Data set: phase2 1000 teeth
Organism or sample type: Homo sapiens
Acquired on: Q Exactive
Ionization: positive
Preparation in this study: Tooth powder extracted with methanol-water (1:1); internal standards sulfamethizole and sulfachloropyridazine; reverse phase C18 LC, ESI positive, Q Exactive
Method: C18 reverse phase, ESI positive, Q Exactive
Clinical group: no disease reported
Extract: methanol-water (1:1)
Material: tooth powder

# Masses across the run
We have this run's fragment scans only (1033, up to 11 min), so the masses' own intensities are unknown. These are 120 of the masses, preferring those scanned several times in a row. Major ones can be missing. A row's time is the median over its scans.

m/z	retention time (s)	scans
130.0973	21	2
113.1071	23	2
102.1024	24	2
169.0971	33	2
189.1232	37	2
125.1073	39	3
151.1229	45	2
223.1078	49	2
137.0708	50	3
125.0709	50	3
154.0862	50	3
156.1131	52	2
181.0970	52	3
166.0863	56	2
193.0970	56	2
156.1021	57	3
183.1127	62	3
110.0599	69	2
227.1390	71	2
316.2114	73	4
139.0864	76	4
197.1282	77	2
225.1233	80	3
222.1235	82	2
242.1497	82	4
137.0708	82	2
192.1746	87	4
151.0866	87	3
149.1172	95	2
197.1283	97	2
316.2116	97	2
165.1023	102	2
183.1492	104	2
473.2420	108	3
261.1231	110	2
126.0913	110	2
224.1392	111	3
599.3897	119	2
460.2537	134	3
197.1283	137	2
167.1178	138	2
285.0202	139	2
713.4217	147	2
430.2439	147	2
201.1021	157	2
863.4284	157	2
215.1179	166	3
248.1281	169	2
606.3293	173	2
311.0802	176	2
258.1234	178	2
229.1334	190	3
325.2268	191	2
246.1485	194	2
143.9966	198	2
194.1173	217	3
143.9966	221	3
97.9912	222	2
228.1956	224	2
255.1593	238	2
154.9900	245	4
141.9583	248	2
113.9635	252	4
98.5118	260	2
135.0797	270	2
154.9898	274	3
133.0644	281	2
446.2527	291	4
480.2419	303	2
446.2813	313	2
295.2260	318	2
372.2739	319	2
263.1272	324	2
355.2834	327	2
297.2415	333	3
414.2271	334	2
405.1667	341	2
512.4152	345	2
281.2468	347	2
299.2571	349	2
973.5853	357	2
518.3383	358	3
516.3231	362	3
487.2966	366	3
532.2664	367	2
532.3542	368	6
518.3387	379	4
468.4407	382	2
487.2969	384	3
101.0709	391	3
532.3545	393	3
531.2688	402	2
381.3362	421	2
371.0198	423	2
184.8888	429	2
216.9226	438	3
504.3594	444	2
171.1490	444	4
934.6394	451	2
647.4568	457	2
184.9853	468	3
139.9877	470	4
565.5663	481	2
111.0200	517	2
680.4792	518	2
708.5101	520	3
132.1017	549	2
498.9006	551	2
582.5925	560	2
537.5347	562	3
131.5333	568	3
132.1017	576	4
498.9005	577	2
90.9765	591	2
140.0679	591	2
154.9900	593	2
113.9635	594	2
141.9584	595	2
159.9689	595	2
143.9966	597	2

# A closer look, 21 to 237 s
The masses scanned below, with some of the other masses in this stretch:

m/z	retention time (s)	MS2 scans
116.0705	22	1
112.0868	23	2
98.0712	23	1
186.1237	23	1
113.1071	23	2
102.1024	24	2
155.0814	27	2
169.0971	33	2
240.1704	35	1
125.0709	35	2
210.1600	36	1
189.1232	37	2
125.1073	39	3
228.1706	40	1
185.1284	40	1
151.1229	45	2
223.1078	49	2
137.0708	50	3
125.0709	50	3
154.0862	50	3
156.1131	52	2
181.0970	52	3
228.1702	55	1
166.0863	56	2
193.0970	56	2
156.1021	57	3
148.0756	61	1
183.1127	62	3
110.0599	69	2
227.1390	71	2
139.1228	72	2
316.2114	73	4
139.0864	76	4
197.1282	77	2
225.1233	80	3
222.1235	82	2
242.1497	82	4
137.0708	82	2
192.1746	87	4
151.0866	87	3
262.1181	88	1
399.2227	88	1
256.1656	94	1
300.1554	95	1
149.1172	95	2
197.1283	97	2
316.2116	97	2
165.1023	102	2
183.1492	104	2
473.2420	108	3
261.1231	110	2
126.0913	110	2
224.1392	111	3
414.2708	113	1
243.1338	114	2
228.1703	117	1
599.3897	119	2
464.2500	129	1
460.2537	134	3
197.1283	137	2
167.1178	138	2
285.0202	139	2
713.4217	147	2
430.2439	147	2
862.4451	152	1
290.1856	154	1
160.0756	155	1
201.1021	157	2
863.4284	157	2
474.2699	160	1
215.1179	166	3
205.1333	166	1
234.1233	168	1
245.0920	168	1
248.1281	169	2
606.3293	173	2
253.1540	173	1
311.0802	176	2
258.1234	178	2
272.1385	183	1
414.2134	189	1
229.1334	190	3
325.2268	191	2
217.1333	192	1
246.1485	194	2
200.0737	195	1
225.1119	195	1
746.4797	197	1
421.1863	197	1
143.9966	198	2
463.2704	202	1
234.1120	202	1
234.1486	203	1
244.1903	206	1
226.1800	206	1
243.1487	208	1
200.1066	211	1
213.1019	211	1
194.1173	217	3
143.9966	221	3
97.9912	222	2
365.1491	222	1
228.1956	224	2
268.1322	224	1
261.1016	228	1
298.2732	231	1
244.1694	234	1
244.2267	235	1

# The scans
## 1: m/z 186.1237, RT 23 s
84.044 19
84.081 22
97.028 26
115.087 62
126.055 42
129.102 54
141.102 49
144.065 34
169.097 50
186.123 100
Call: Ion formula C8H16N3O2+; adduct and structure open. Confidence 0.97.
Fragment ions: 84.044: C4H6NO+ (loss of C4H10N2O); 84.081: C5H10N+ (loss of C3H6N2O2); 97.028: C5H5O2+ (loss of C3H11N3); 115.087: C5H11N2O+ (loss of C3H5NO); 126.055: C6H8NO2+ (loss of C2H8N2); 129.102: C6H13N2O+ (loss of C2H3NO); 141.102: C7H13N2O+ (loss of CH3NO); 169.097: C8H13N2O2+ (loss of NH3); 186.123: C8H16N3O2+ precursor

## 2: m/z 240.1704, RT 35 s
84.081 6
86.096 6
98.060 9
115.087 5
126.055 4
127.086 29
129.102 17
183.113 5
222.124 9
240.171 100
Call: Best ion formula, uncertain: C12H22N3O2+. Confidence 0.77.
Fragment ions: 84.081: C5H10N+ (loss of C7H12N2O2); 86.096: C5H12N+ (loss of C7H10N2O2); 98.060: C5H8NO+ (loss of C7H14N2O); 115.087: C5H11N2O+ (loss of C7H11NO); 126.055: C6H8NO2+ (loss of C6H14N2); 127.086: C6H11N2O+ (loss of C6H11NO); 129.102: C6H13N2O+ (loss of C6H9NO); 183.113: C9H15N2O2+ (loss of C3H7N); 240.171: C12H22N3O2+ precursor

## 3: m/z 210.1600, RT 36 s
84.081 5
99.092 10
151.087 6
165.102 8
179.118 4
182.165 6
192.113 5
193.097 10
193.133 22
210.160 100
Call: Ion formula C11H20N3O+; adduct and structure open. Confidence 0.91.
Fragment ions: 84.081: C5H10N+ (loss of C6H10N2O); 99.092: C5H11N2+ (loss of C6H9NO); 151.087: C8H11N2O+ (loss of C3H9N); 165.102: C9H13N2O+ (loss of C2H7N); 179.118: C10H15N2O+ (loss of CH5N); 182.165: C10H20N3+ (loss of CO); 193.133: C11H17N2O+ (loss of NH3); 210.160: C11H20N3O+ precursor

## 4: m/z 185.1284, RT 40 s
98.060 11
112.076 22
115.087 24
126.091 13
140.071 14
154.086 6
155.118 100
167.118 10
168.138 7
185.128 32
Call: Ion formula C9H17N2O2+; adduct and structure open. Confidence 0.99.
Fragment ions: 98.060: C5H8NO+ (loss of C4H9NO); 112.076: C6H10NO+ (loss of C3H7NO); 115.087: C5H11N2O+ (loss of C4H6O); 126.091: C7H12NO+ (loss of C2H5NO); 140.071: C7H10NO2+ (loss of C2H7N); 154.086: C8H12NO2+ (loss of CH5N); 155.118: C8H15N2O+ (loss of CH2O); 167.118: C9H15N2O+ (loss of H2O); 185.128: C9H17N2O2+ precursor

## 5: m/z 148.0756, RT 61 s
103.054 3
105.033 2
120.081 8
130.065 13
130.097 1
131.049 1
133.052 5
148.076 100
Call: C9H9NO, seen as [M+H]+. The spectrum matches 3-methyl-2-oxindole, CC1C(O)=Nc2ccccc21 (MSI level 2). Alternative with the same formula: Cc1c(O)[nH]c2ccccc12. Compound class: Indoles and derivatives.
Fragment ions: 103.054: C8H7+ (loss of CH3NO); 105.033: C7H5O+ (loss of C2H5N); 120.081: C8H10N+ (loss of CO); 130.065: C9H8N+ (loss of H2O); 131.049: C9H7O+ (loss of NH3); 133.052: C8H7NO+•; 148.076: C9H10NO+ precursor

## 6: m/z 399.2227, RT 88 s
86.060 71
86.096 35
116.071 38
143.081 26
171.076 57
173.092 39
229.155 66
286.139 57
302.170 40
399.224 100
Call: Likely formula C18H30N4O6 ([M+H]+, ion C18H31N4O6+). Confidence 0.96.
Fragment ions: 86.060: C4H8NO+; 86.096: C5H12N+; 116.071: C5H10NO2+; 143.081: C6H11N2O2+; 171.076: C7H11N2O3+; 173.092: C7H13N2O3+; 229.155: C11H21N2O3+ (loss of C7H10N2O3); 286.139: C12H20N3O5+ (loss of C6H11NO); 302.170: C13H24N3O5+ (loss of C5H7NO); 399.224: C18H31N4O6+ precursor

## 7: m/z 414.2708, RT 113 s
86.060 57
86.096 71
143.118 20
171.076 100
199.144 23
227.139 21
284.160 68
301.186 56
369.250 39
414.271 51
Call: Likely formula C19H35N5O5 ([M+H]+, ion C19H36N5O5+). Confidence 0.97.
Fragment ions: 86.060: C4H8NO+; 86.096: C5H12N+; 143.118: C7H15N2O+; 171.076: C7H11N2O3+; 199.144: C10H19N2O2+; 227.139: C11H19N2O3+ (loss of C8H17N3O2); 284.160: C13H22N3O4+ (loss of C6H14N2O); 301.186: C13H25N4O4+ (loss of C6H11NO); 369.250: C18H33N4O4+ (loss of CH3NO); 414.271: C19H36N5O5+ precursor

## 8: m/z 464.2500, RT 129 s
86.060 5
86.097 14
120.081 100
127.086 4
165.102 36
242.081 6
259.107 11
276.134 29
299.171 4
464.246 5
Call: Likely formula C22H33N5O6 ([M+H]+, ion C22H34N5O6+). Confidence 0.99. Class: Polypeptides.
Fragment ions: 86.060: C4H8NO+; 86.097: C5H12N+; 120.081: C8H10N+; 127.086: C6H11N2O+; 165.102: C9H13N2O+; 242.081: C14H12NO3+; 259.107: C14H15N2O3+; 276.134: C14H18N3O3+ (loss of C8H16N2O3); 299.171: C13H23N4O4+ (loss of C9H11NO2); 464.246: C22H34N5O6+ precursor

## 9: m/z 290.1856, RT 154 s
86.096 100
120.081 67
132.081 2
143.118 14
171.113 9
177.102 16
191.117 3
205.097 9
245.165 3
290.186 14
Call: Best formula C16H23N3O2 as [M+H]+; not identified further.
Fragment ions: 86.096: C5H12N+; 120.081: C8H10N+ (loss of C8H14N2O2); 143.118: C7H15N2O+ (loss of C9H9NO); 171.113: C8H15N2O2+ (loss of C8H9N); 177.102: C10H13N2O+ (loss of C6H11NO); 205.097: C11H13N2O2+ (loss of C5H11N); 290.186: C16H24N3O2+ precursor

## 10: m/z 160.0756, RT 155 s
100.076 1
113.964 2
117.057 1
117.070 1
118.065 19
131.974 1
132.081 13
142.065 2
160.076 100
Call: Likely formula C10H9NO ([M+H]+, ion C10H10NO+). Confidence 0.92.
Fragment ions: 117.070: C9H9+ (loss of HNCO); 118.065: C8H8N+ (loss of C2H2O); 132.081: C9H10N+ (loss of CO); 142.065: C10H8N+ (loss of H2O); 160.076: C10H10NO+ precursor
Chance of each structure for C10H9NO [M+H]+: 3-Acetylindole, CC(=O)c1c[nH]c2ccccc12: 17%; Indole-3-acetaldehyde, O=CCc1c[nH]c2ccccc12: 7%; other: 76%

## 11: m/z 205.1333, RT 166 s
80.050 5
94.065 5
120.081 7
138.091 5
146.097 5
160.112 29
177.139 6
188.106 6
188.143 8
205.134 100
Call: Ion formula C12H17N2O+; adduct and structure open. Confidence 0.99.
Fragment ions: 80.050: C5H6N+ (loss of C7H11NO); 94.065: C6H8N+ (loss of C6H9NO); 120.081: C8H10N+ (loss of C4H7NO); 138.091: C8H12NO+ (loss of C4H5N); 146.097: C10H12N+ (loss of C2H5NO); 160.112: C11H14N+ (loss of CH3NO); 177.139: C11H17N2+ (loss of CO); 188.106: C12H14NO+ (loss of NH3); 205.134: C12H17N2O+ precursor

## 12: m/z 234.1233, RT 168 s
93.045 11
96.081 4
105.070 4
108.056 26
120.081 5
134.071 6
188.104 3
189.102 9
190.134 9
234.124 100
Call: Ion formula C12H16N3O2+; adduct and structure open. Confidence 0.98.
Fragment ions: 93.045: C5H5N2+ (loss of C7H11NO2); 96.081: C6H10N+ (loss of C6H6N2O2); 105.070: C8H9+ (loss of C4H7N3O2); 108.056: C5H6N3+ (loss of C7H10O2); 120.081: C8H10N+ (loss of C4H6N2O2); 134.071: C7H8N3+ (loss of C5H8O2); 189.102: C11H13N2O+ (loss of CH3NO); 190.134: C11H16N3+ (loss of CO2); 234.124: C12H16N3O2+ precursor

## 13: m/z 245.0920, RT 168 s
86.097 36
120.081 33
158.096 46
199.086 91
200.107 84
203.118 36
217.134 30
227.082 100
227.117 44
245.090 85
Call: Ion formula C13H13N2O3+; adduct and structure open. Confidence 0.97.
Fragment ions: 120.081: C8H10N+ (loss of C5H3NO3); 158.096: C11H12N+ (loss of C2HNO3); 199.086: C12H11N2O+ (loss of CH2O2); 227.082: C13H11N2O2+ (loss of H2O); 245.090: C13H13N2O3+ precursor

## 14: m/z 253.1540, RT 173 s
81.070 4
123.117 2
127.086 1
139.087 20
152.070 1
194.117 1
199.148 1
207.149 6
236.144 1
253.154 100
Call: Ion formula C13H21N2O3+; adduct and structure open. Confidence 0.98.
Fragment ions: 81.070: C6H9+ (loss of C7H12N2O3); 123.117: C9H15+ (loss of C4H6N2O3); 127.086: C6H11N2O+ (loss of C7H10O2); 139.087: C7H11N2O+ (loss of C6H10O2); 152.070: C8H10NO2+ (loss of C5H11NO); 194.117: C11H16NO2+ (loss of C2H5NO); 207.149: C12H19N2O+ (loss of CH2O2); 253.154: C13H21N2O3+ precursor

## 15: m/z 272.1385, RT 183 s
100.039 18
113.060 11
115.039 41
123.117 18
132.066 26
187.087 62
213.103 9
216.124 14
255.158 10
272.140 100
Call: Small ions: 123.117 C9H15+, 113.060 C6H9O2+, 100.039 C4H6NO2+.

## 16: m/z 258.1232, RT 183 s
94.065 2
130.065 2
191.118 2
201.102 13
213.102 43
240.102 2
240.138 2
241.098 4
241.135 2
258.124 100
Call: Ion formula C14H16N3O2+; adduct and structure open. Confidence 0.99.
Fragment ions: 94.065: C6H8N+ (loss of C8H8N2O2); 130.065: C9H8N+ (loss of C5H8N2O2); 191.118: C11H15N2O+ (loss of C3HNO); 201.102: C12H13N2O+ (loss of C2H3NO); 213.102: C13H13N2O+ (loss of CH3NO); 241.098: C14H13N2O2+ (loss of NH3); 258.124: C14H16N3O2+ precursor

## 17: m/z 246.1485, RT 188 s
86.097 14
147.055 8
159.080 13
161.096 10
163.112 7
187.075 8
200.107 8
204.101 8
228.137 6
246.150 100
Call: Ion formula C15H20NO2+; adduct and structure open. Confidence 0.98.
Fragment ions: 86.097: C5H12N+ (loss of C10H8O2); 159.080: C11H11O+ (loss of C4H9NO); 161.096: C11H13O+ (loss of C4H7NO); 163.112: C11H15O+ (loss of C4H5NO); 187.075: C12H11O2+ (loss of C3H9N); 200.107: C13H14NO+ (loss of C2H6O); 228.137: C15H18NO+ (loss of H2O); 246.150: C15H20NO2+ precursor

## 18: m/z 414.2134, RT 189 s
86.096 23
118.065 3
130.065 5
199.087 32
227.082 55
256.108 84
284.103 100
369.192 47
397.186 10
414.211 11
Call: Ion formula C21H28N5O4+; adduct and structure open. Confidence 0.99. Class: Carboxylic acids and derivatives.
Fragment ions: 86.096: C5H12N+; 130.065: C9H8N+; 199.087: C12H11N2O+; 227.082: C13H11N2O2+ (loss of C8H17N3O2); 256.108: C14H14N3O2+ (loss of C7H14N2O2); 284.103: C15H14N3O3+ (loss of C6H14N2O); 369.192: C20H25N4O3+ (loss of CH3NO); 397.186: C21H25N4O4+ (loss of NH3); 414.211: C21H28N5O4+ precursor

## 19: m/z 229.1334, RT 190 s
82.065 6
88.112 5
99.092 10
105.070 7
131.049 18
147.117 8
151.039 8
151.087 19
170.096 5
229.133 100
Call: Likely formula C14H16N2O ([M+H]+, ion C14H17N2O+). Confidence 0.78.
Fragment ions: 82.065: C5H8N+ (loss of C9H9NO); 99.092: C5H11N2+ (loss of C9H6O); 105.070: C8H9+ (loss of C6H8N2O); 131.049: C9H7O+ (loss of C5H10N2); 147.117: C11H15+ (loss of C3H2N2O); 151.087: C8H11N2O+ (loss of C6H6); 170.096: C12H12N+ (loss of C2H5NO); 229.133: C14H17N2O+ precursor

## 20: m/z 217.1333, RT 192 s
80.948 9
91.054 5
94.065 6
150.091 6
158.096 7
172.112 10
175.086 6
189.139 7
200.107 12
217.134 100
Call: Ion formula C13H17N2O+; adduct and structure open. Confidence 0.97.
Fragment ions: 91.054: C7H7+ (loss of C6H10N2O); 94.065: C6H8N+ (loss of C7H9NO); 150.091: C9H12NO+ (loss of C4H5N); 158.096: C11H12N+ (loss of C2H5NO); 172.112: C12H14N+ (loss of CH3NO); 175.086: C10H11N2O+ (loss of C3H6); 189.139: C12H17N2+ (loss of CO); 200.107: C13H14NO+ (loss of NH3); 217.134: C13H17N2O+ precursor

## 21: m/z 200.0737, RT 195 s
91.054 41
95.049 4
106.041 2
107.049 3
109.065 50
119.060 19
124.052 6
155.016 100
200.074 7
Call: Ion formula C9H14NO2S+; adduct and structure open. Confidence 1.00. Class: Benzene and substituted derivatives.
Fragment ions: 91.054: C7H7+ (loss of C2H7NO2S); 95.049: C6H7O+ (loss of C3H7NOS); 109.065: C7H9O+ (loss of C2H5NOS); 155.016: C7H7O2S+ (loss of C2H7N); 200.074: C9H14NO2S+ precursor

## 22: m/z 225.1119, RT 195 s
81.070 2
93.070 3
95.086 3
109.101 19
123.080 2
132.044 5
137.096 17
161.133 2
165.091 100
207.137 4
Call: Ion formula C12H17O4+; adduct and structure open. Confidence 1.00.
Fragment ions: 109.101: C8H13+ (loss of C4H4O4); 137.096: C9H13O+ (loss of C3H4O3); 165.091: C10H13O2+ (loss of C2H4O2)

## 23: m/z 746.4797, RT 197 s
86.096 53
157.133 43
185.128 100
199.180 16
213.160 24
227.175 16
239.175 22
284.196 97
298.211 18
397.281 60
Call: Likely formula C38H63N7O8 ([M+H]+, ion C38H64N7O8+). Confidence 0.99. Class: Polypeptides.
Fragment ions: 86.096: C5H12N+; 157.133: C8H17N2O+; 185.128: C9H17N2O2+; 199.180: C11H23N2O+; 213.160: C11H21N2O2+; 227.175: C12H23N2O2+; 239.175: C13H23N2O2+; 284.196: C14H26N3O3+

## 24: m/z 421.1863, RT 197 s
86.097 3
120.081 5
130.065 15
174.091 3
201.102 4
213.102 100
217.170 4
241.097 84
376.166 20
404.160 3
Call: Likely formula C23H24N4O4 ([M+H]+, ion C23H25N4O4+). Confidence 0.74.
Fragment ions: 120.081: C8H10N+; 130.065: C9H8N+; 201.102: C12H13N2O+; 213.102: C13H13N2O+; 241.097: C14H13N2O2+ (loss of C9H12N2O2); 376.166: C22H22N3O3+ (loss of CH3NO)

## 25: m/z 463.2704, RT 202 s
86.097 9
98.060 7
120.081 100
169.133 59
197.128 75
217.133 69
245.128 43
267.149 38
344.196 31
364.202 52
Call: Ion formula C27H35N4O3+; adduct and structure open. Confidence 0.98. Class: Carboxylic acids and derivatives.
Fragment ions: 86.097: C5H12N+; 98.060: C5H8NO+; 120.081: C8H10N+; 169.133: C9H17N2O+; 197.128: C10H17N2O2+; 217.133: C13H17N2O+; 245.128: C14H17N2O2+; 267.149: C17H19N2O+ (loss of C10H16N2O2); 344.196: C19H26N3O3+ (loss of C8H9N); 364.202: C22H26N3O2+ (loss of C5H9NO)
Chance of each structure for C27H34N4O3 [M+H]+: CC(C)C(N)C(=O)N1CCCC1C(=O)NC(Cc1ccccc1)C(=O)N1CCc2ccccc21 (in silico): 15%; other: 85%

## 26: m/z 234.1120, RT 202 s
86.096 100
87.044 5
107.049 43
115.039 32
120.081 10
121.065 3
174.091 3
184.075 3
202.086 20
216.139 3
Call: Ion formula C13H16NO3+; adduct and structure open. Confidence 0.99.
Fragment ions: 86.096: C5H12N+ (loss of C8H4O3); 87.044: C4H7O2+ (loss of C9H9NO); 107.049: C7H7O+ (loss of C6H9NO2); 115.039: C5H7O3+ (loss of C8H9N); 120.081: C8H10N+ (loss of C5H6O3); 202.086: C12H12NO2+ (loss of CH4O)
Chance of each structure for C13H15NO3 [M+H]+: methyl 4-(2,3-dihydroindol-1-yl)-4-oxobutanoate, COC(=O)CCC(=O)N1CCc2ccccc21: 18%; COC(=O)CCC(=O)NC=Cc1ccccc1 (in silico): 6%; other: 76%

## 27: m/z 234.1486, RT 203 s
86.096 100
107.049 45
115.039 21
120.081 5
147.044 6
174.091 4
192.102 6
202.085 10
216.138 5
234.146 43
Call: Ion formula C14H20NO2+; adduct and structure open. Confidence 1.00.
Fragment ions: 86.096: C5H12N+ (loss of C9H8O2); 107.049: C7H7O+ (loss of C7H13NO); 120.081: C8H10N+ (loss of C6H10O2); 147.044: C9H7O2+ (loss of C5H13N); 174.091: C11H12NO+ (loss of C3H8O); 192.102: C11H14NO2+ (loss of C3H6); 216.138: C14H18NO+ (loss of H2O)

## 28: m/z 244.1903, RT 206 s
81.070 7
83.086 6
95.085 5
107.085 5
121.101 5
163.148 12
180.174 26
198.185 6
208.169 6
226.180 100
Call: Likely formula C13H25NO3 ([M+H]+, ion C13H26NO3+). Confidence 0.99. Class: Fatty Acyls.
Fragment ions: 81.070: C6H9+ (loss of C7H17NO3); 83.086: C6H11+ (loss of C7H15NO3); 95.085: C7H11+ (loss of C6H15NO3); 107.085: C8H11+; 121.101: C9H13+; 163.148: C12H19+; 180.174: C12H22N+ (loss of CH2O2 + H2O); 198.185: C12H24NO+ (loss of CH2O2); 208.169: C13H22NO+ (loss of 2 H2O); 226.180: C13H24NO2+ (loss of H2O)
Chance of each structure for C13H25NO3 [M+H]+: 13-amino-13-oxotridecanoic acid, NC(=O)CCCCCCCCCCCC(=O)O (in silico): 21%; other: 79%

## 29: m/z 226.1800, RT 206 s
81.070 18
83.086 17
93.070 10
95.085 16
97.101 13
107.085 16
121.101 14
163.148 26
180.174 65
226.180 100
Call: Comes out with scan 28, and the two masses fit one molecule, C13H25NO3, as [M+H]+ there and [M+H-H2O]+ here. So this ion is probably C13H24NO2+.
Fragment ions: 81.070: C6H9+ (loss of C7H15NO2); 83.086: C6H11+ (loss of C7H13NO2); 93.070: C7H9+ (loss of C6H15NO2); 95.085: C7H11+ (loss of C6H13NO2); 97.101: C7H13+ (loss of C6H11NO2); 107.085: C8H11+ (loss of C5H13NO2); 121.101: C9H13+ (loss of C4H11NO2); 163.148: C12H19+ (loss of CH5NO2); 180.174: C12H22N+ (loss of CH2O2); 226.180: C13H24NO2+ precursor

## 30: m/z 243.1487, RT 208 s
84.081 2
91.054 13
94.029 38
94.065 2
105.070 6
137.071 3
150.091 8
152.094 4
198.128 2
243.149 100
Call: Ion formula C15H19N2O+; adduct and structure open. Confidence 0.99.
Fragment ions: 84.081: C5H10N+ (loss of C10H9NO); 91.054: C7H7+ (loss of C8H12N2O); 94.029: C5H4NO+ (loss of C10H15N); 94.065: C6H8N+ (loss of C9H11NO); 105.070: C8H9+ (loss of C7H10N2O); 137.071: C7H9N2O+ (loss of C8H10); 150.091: C9H12NO+ (loss of C6H7N); 198.128: C14H16N+ (loss of CH3NO); 243.149: C15H19N2O+ precursor

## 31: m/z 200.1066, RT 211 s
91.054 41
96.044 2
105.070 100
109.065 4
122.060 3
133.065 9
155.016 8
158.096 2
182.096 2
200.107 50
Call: Ion formula C13H14NO+; adduct and structure open. Confidence 1.00.
Fragment ions: 91.054: C7H7+ (loss of C6H7NO); 105.070: C8H9+ (loss of C5H5NO); 109.065: C7H9O+ (loss of C6H5N); 133.065: C9H9O+ (loss of C4H5N); 200.107: C13H14NO+ precursor

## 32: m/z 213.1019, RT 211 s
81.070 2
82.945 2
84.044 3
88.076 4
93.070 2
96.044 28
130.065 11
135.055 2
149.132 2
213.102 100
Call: Ion formula C13H13N2O+; adduct and structure open. Confidence 0.99.
Fragment ions: 81.070: C6H9+ (loss of C7H4N2O); 84.044: C4H6NO+ (loss of C9H7N); 93.070: C7H9+ (loss of C6H4N2O); 96.044: C5H6NO+ (loss of C8H7N); 130.065: C9H8N+ (loss of C4H5NO); 135.055: C7H7N2O+ (loss of C6H6); 213.102: C13H13N2O+ precursor

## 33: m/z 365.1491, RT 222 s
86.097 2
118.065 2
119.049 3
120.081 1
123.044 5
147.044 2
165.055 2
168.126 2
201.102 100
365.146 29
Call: Best ion formula, uncertain: C21H21N2O4+. Confidence 0.71.
Fragment ions: 123.044: C7H7O2+; 201.102: C12H13N2O+ (loss of C9H8O3); 365.146: C21H21N2O4+ precursor

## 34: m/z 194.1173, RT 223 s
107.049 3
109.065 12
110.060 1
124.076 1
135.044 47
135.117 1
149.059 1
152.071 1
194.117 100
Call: Ion formula C11H16NO2+; adduct and structure open. Confidence 0.99.
Fragment ions: 107.049: C7H7O+ (loss of C4H9NO); 109.065: C7H9O+ (loss of C4H7NO); 135.044: C8H7O2+ (loss of C3H9N); 194.117: C11H16NO2+ precursor

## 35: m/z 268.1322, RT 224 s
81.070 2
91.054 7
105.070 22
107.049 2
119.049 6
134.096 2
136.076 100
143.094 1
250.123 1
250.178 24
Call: C17H18NO2+ fits the precursor's mass; [M+H]+ of C17H17NO2. Structure not assigned.
Fragment ions: 91.054: C7H7+ (loss of C10H11NO2); 105.070: C8H9+ (loss of C9H9NO2); 119.049: C8H7O+ (loss of C9H11NO); 136.076: C8H10NO+ (loss of C9H8O)

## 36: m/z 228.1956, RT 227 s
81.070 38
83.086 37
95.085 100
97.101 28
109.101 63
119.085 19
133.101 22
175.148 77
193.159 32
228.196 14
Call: Ion formula C13H26NO2+; adduct and structure open. Confidence 1.00. Class: Fatty Acyls.
Fragment ions: 81.070: C6H9+ (loss of C7H17NO2); 83.086: C6H11+ (loss of C7H15NO2); 95.085: C7H11+ (loss of C6H15NO2); 97.101: C7H13+ (loss of C6H13NO2); 109.101: C8H13+ (loss of C5H13NO2); 119.085: C9H11+; 133.101: C10H13+; 175.148: C13H19+ (loss of 2 H2O + NH3); 193.159: C13H21O+ (loss of H2O + NH3); 228.196: C13H26NO2+ precursor

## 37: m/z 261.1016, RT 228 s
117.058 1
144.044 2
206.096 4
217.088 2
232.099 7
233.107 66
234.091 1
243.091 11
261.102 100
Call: Likely formula C17H12N2O ([M+H]+, ion C17H13N2O+). Confidence 0.74.
Fragment ions: 206.096: C15H12N+ (loss of C2HNO); 232.099: C16H12N2+•; 233.107: C16H13N2+ (loss of CO); 243.091: C17H11N2+ (loss of H2O); 261.102: C17H13N2O+ precursor

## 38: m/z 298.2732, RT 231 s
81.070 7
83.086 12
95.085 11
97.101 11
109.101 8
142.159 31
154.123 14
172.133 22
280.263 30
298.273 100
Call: Ion formula C18H36NO2+; adduct and structure open. Confidence 0.99.
Fragment ions: 81.070: C6H9+; 83.086: C6H11+; 95.085: C7H11+; 97.101: C7H13+; 109.101: C8H13+ (loss of C10H23NO2); 142.159: C9H20N+ (loss of C9H16O2); 154.123: C9H16NO+ (loss of C9H20O); 172.133: C9H18NO2+ (loss of C9H18); 280.263: C18H34NO+ (loss of H2O); 298.273: C18H36NO2+ precursor

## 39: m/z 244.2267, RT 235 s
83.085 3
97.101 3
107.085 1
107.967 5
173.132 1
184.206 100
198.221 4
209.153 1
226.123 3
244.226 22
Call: Likely formula C14H29NO2 ([M+H]+, ion C14H30NO2+). Confidence 0.97.
Fragment ions: 184.206: C12H26N+ (loss of C2H4O2); 244.226: C14H30NO2+ precursor

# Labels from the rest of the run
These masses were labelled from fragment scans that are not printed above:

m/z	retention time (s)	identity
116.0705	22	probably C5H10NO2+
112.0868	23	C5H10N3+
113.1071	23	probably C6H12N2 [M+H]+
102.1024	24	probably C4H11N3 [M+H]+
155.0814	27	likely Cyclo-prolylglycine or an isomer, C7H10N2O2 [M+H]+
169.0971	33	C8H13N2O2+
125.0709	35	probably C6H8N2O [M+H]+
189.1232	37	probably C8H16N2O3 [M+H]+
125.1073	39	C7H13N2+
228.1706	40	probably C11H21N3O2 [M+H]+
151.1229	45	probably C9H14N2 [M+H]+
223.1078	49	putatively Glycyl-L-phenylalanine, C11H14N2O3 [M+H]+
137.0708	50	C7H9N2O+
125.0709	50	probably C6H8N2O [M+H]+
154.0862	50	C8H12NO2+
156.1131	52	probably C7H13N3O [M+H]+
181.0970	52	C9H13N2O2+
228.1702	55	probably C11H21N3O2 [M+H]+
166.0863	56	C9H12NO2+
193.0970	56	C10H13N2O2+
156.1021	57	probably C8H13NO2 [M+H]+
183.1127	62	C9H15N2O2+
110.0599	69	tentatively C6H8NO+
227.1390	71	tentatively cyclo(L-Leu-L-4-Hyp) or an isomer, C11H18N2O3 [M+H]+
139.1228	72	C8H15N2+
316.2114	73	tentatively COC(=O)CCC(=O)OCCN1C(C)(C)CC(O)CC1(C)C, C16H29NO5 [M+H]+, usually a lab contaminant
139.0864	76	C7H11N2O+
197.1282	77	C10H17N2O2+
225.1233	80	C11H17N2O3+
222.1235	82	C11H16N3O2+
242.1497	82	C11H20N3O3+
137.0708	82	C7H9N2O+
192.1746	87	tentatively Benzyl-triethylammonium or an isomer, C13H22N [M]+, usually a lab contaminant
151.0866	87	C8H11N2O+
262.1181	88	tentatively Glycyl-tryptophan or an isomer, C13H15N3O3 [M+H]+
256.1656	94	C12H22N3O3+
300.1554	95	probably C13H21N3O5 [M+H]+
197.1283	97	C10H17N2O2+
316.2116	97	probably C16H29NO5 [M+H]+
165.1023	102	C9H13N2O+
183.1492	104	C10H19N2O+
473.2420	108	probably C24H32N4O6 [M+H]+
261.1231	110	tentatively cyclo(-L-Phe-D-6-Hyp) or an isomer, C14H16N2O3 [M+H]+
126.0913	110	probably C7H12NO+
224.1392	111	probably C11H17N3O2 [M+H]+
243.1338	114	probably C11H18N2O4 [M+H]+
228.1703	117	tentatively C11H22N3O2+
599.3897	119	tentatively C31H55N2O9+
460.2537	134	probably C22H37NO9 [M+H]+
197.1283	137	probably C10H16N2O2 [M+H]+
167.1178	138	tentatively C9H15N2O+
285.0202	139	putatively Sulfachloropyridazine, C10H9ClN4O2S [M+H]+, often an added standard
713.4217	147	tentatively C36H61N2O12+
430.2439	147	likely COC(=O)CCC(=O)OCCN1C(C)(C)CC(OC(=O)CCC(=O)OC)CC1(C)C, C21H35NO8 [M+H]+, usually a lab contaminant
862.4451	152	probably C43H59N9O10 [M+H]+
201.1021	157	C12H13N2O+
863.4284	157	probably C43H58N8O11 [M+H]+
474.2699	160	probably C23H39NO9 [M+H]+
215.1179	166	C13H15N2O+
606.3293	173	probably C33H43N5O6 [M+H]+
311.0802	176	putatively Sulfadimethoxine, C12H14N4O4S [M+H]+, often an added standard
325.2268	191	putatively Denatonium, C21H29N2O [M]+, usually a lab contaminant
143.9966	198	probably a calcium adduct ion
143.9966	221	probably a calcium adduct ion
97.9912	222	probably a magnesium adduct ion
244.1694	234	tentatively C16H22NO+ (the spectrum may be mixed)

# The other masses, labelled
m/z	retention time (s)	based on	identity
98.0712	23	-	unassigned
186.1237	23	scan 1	C8H16N3O2+
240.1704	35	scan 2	tentatively C12H22N3O2+
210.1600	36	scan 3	C11H20N3O+
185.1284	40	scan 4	C9H17N2O2+
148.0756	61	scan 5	putatively 3-methyl-2-oxindole or an isomer, C9H9NO [M+H]+
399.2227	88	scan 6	probably C18H30N4O6 [M+H]+
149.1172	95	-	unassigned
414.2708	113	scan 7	probably C19H35N5O5 [M+H]+
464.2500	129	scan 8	probably C22H33N5O6 [M+H]+
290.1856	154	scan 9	probably C16H23N3O2 [M+H]+
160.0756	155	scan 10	probably C10H9NO [M+H]+
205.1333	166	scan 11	C12H17N2O+
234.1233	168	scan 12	C12H16N3O2+
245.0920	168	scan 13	C13H13N2O3+
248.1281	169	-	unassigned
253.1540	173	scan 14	C13H21N2O3+
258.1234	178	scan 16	C14H16N3O2+
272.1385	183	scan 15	unassigned
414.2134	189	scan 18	C21H28N5O4+
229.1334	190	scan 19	probably C14H16N2O [M+H]+
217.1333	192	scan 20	C13H17N2O+
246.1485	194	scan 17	C15H20NO2+
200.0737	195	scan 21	C9H14NO2S+
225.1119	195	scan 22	C12H17O4+
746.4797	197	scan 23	probably C38H63N7O8 [M+H]+
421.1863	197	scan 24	probably C23H24N4O4 [M+H]+
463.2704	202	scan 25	C27H35N4O3+
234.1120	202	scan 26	C13H16NO3+
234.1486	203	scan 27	C14H20NO2+
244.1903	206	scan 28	probably C13H25NO3 [M+H]+
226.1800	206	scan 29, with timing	probably [M+H-H2O]+ of the molecule that gives 244.1903 (C13H25NO3)
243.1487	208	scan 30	C15H19N2O+
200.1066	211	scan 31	C13H14NO+
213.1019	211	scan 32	C13H13N2O+
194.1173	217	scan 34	C11H16NO2+
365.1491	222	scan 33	tentatively C21H21N2O4+
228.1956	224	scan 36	C13H26NO2+
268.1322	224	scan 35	probably C17H17NO2 [M+H]+
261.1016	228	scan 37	probably C17H12N2O [M+H]+
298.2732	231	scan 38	C18H36NO2+
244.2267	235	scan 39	probably C14H29NO2 [M+H]+

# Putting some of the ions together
- At 206 s, 2 masses probably come from one molecule, C13H25NO3: 244.1903 [M+H]+ and 226.1800 [M+H-H2O]+.